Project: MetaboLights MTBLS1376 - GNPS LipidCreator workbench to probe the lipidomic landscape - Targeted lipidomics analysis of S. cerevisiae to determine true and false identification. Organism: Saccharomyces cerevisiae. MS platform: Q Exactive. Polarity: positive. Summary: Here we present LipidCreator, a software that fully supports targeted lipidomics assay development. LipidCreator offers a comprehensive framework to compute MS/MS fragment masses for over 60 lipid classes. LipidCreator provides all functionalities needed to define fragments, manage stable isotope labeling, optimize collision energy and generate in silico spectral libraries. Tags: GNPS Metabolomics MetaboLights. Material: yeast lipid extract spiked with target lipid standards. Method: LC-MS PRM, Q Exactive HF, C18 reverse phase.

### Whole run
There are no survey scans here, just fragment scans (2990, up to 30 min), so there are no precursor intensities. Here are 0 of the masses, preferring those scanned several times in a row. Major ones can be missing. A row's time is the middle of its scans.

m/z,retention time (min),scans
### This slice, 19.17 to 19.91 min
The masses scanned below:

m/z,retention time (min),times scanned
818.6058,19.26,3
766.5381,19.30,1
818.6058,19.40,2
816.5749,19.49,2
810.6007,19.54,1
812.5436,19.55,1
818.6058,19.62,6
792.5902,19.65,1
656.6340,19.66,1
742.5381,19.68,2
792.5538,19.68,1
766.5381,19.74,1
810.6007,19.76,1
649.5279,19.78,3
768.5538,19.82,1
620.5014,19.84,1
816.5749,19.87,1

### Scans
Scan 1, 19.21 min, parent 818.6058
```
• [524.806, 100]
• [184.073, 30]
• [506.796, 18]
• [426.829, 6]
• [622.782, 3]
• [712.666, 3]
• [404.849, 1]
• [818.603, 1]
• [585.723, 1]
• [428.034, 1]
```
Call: Ion formula probably C48H85NO7P+. The call may need more than this one scan. Much of the strong signal is not assigned to this ion.

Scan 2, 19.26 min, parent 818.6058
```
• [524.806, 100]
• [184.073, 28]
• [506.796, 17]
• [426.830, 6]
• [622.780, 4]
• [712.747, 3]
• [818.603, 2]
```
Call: Ion formula probably C48H85NO7P+. The call may need more than this one scan. Much of the strong signal is not assigned to this ion.

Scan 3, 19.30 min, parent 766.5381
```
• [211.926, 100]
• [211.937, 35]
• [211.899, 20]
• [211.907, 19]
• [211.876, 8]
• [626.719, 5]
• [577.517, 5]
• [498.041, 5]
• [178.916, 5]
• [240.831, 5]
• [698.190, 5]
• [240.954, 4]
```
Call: Ion formula probably C43H77NO8P+. A better scan would help confirm this. Much of the strong signal is not assigned to this ion.

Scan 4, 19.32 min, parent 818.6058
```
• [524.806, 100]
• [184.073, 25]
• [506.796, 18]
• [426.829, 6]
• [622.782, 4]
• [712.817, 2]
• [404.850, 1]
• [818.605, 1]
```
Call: Ion formula probably C48H85NO7P+. The call may need more than this one scan. Much of the strong signal is not assigned to this ion.

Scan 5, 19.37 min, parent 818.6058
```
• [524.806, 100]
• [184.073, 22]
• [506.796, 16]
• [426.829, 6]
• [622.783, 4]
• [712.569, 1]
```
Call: Ion formula probably C48H85NO7P+. The call may need more than this one scan. Much of the strong signal is not assigned to this ion.

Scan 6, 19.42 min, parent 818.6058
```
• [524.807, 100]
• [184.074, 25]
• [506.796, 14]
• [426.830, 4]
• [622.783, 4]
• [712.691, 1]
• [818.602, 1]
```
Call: Ion formula probably C48H85NO7P+. The call may need more than this one scan. Much of the strong signal is not assigned to this ion.

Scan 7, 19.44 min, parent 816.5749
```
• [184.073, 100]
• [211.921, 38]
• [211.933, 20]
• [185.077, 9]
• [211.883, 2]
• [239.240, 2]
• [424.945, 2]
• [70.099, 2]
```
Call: Tentatively the lipid PC 36:3;O2 (C44H82NO10P, [M+H]+). (p = 0.64).
Peaks:
  184.073 C5H15NO4P+

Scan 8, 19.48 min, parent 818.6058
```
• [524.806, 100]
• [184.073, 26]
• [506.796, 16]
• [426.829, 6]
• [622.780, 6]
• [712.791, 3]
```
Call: Ion formula probably C48H85NO7P+. The call may need more than this one scan. Much of the strong signal is not assigned to this ion.

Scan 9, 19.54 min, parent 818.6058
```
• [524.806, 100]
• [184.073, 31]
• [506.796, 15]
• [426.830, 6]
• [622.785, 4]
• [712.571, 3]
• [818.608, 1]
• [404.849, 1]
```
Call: Ion formula probably C48H85NO7P+. The call may need more than this one scan. Much of the strong signal is not assigned to this ion.

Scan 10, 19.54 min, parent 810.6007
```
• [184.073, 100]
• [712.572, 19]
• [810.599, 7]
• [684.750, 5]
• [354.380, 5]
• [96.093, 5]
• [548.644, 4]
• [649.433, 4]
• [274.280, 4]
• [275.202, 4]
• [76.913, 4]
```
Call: PC 38:4, C46H84NO8P, [M+H]+; phosphatidylcholine by its class-specific fragments.
Peaks:
  184.073 C5H15NO4P+
  810.599 precursor

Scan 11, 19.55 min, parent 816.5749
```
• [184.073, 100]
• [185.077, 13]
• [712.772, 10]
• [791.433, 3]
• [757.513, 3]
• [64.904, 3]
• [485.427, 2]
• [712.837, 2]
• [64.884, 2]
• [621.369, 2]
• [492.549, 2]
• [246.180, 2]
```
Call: Tentatively the lipid PC 36:3;O2 (C44H82NO10P, [M+H]+). A better scan would help confirm this. (p = 0.64).
Peaks:
  184.073 C5H15NO4P+

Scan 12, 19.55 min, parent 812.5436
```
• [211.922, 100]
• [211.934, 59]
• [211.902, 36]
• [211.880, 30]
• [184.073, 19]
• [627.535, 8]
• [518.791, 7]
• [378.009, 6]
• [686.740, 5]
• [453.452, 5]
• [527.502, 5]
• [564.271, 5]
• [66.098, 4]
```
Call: Ion formula probably C44H79NO10P+. Much of the strong signal is not assigned to this ion.

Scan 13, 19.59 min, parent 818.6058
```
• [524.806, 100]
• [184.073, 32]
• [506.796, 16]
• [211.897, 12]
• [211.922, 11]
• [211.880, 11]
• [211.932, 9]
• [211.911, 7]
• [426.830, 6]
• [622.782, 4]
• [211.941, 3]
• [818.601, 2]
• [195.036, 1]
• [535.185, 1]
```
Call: Ion formula probably C48H85NO7P+. The call may need more than this one scan. Much of the strong signal is not assigned to this ion.

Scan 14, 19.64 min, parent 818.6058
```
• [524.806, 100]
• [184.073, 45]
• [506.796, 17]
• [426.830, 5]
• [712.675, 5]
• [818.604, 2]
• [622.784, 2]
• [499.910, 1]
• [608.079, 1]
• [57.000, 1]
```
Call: Ion formula probably C48H85NO7P+. The call may need more than this one scan. Much of the strong signal is not assigned to this ion.

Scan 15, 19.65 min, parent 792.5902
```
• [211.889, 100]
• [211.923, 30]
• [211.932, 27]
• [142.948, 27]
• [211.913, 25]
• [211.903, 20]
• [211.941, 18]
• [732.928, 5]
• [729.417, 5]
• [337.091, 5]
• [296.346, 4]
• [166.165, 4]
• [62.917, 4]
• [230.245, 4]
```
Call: Ion formula probably C46H83NO7P+. A better scan would help confirm this. Much of the strong signal is not assigned to this ion.

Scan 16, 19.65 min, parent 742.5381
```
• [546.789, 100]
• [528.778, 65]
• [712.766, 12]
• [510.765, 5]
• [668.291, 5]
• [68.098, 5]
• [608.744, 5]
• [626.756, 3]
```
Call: Ion formula probably C41H77NO8P+. A better scan would help confirm this. Much of the strong signal is not assigned to this ion.

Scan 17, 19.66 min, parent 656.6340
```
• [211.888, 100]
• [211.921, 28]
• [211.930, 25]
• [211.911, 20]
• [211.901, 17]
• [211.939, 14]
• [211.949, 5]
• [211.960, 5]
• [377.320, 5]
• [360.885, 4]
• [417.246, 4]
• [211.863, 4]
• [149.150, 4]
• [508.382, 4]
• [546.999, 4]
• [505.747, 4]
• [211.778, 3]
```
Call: Likely inorganic or metal-containing ion. (p = 0.80)

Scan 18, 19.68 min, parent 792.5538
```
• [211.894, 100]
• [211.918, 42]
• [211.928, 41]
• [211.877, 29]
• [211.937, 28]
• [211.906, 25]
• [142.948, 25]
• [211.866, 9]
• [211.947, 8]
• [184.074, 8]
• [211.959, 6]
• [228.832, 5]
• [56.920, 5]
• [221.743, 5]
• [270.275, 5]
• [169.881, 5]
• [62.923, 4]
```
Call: Ion formula probably C45H79NO8P+. Much of the strong signal is not assigned to this ion.

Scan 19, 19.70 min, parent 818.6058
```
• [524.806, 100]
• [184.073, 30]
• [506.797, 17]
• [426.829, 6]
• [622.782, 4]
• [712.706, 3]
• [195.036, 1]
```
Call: Ion formula probably C48H85NO7P+. The call may need more than this one scan. Much of the strong signal is not assigned to this ion.

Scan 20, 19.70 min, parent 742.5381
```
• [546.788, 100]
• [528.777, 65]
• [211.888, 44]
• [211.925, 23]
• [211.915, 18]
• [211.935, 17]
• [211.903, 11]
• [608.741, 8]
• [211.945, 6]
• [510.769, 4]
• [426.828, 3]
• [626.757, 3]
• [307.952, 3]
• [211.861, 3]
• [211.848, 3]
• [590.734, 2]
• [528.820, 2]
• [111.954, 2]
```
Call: Ion formula probably C41H77NO8P+. A better scan would help confirm this. Much of the strong signal is not assigned to this ion.

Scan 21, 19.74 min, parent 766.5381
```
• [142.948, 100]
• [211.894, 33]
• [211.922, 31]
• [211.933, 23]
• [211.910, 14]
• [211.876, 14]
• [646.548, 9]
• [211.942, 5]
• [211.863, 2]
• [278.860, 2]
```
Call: Ion formula probably C43H77NO8P+. Much of the strong signal is not assigned to this ion.

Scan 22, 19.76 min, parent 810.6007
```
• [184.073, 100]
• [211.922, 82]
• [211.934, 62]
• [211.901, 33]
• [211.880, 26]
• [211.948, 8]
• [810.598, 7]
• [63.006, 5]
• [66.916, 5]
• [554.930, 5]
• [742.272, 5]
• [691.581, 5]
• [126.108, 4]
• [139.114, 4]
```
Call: phosphatidylcholine; PC 38:4; C46H84NO8P; [M+H]+.
Peaks:
  184.073 C5H15NO4P+
  691.581 C43H80O4P+
  810.598 precursor

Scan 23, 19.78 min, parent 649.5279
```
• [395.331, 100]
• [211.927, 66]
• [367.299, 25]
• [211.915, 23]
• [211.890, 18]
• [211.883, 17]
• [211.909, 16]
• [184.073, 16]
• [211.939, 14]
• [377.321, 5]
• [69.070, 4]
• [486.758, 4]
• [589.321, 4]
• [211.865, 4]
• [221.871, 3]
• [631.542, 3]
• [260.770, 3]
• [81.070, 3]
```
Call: Ion formula probably C35H74N2O6P+. Much of the strong signal is not assigned to this ion.

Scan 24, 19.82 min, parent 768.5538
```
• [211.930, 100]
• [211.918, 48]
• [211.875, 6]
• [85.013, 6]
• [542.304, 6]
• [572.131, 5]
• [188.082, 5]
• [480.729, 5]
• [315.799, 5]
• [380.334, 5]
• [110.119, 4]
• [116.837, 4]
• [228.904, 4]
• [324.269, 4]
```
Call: Ion formula probably C43H79NO8P+. Much of the strong signal is not assigned to this ion.

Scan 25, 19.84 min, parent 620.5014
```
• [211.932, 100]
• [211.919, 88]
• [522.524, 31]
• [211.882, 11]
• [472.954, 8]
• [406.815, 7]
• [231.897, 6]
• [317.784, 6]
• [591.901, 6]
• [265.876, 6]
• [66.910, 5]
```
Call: Ion formula C34H71NO6P+; adduct and structure open. Much of the strong signal is not assigned to this ion.

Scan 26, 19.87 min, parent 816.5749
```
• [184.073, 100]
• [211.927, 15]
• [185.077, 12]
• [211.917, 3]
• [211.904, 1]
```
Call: Tentatively the lipid PC 36:3;O2 (C44H82NO10P, [M+H]+). (p = 0.64).
Peaks:
  184.073 C5H15NO4P+

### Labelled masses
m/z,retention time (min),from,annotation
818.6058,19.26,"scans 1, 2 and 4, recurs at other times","tentatively C48H85NO7P+ (the spectrum may be mixed) (perhaps background, or a peak's tail)"
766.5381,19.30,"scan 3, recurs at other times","tentatively C43H77NO8P+ (the spectrum may be mixed) (perhaps background, or a peak's tail)"
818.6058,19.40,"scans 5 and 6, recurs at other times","tentatively C48H85NO7P+ (the spectrum may be mixed) (perhaps background, or a peak's tail)"
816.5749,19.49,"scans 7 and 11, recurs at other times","tentatively PC 36:3;O2, C44H82NO10P [M+H]+ (perhaps background, or a peak's tail)"
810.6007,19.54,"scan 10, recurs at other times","PC 38:4, C46H84NO8P [M+H]+ (perhaps background, or a peak's tail)"
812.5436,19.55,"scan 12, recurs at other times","tentatively C44H79NO10P+ (the spectrum may be mixed) (perhaps background, or a peak's tail)"
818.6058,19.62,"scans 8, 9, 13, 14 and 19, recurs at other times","tentatively C48H85NO7P+ (the spectrum may be mixed) (perhaps background, or a peak's tail)"
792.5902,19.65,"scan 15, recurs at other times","tentatively C46H83NO7P+ (the spectrum may be mixed) (perhaps background, or a peak's tail)"
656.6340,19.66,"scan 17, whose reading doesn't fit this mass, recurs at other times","unknown (perhaps background, or a peak's tail)"
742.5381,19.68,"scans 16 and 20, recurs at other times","tentatively C41H77NO8P+ (the spectrum may be mixed) (perhaps background, or a peak's tail)"
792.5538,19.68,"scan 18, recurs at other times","tentatively C45H79NO8P+ (the spectrum may be mixed) (perhaps background, or a peak's tail)"
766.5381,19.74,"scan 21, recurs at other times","tentatively C43H77NO8P+ (the spectrum may be mixed) (perhaps background, or a peak's tail)"
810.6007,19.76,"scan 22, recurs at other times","PC 38:4, C46H84NO8P [M+H]+ (perhaps background, or a peak's tail)"
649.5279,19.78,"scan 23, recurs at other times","tentatively C35H74N2O6P+ (the spectrum may be mixed) (perhaps background, or a peak's tail)"
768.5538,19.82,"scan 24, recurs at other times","tentatively C43H79NO8P+ (the spectrum may be mixed) (perhaps background, or a peak's tail)"
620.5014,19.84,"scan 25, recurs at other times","probably C34H71NO6P+ (the spectrum may be mixed) (perhaps background, or a peak's tail)"
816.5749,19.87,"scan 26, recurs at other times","tentatively PC 36:3;O2, C44H82NO10P [M+H]+ (perhaps background, or a peak's tail)"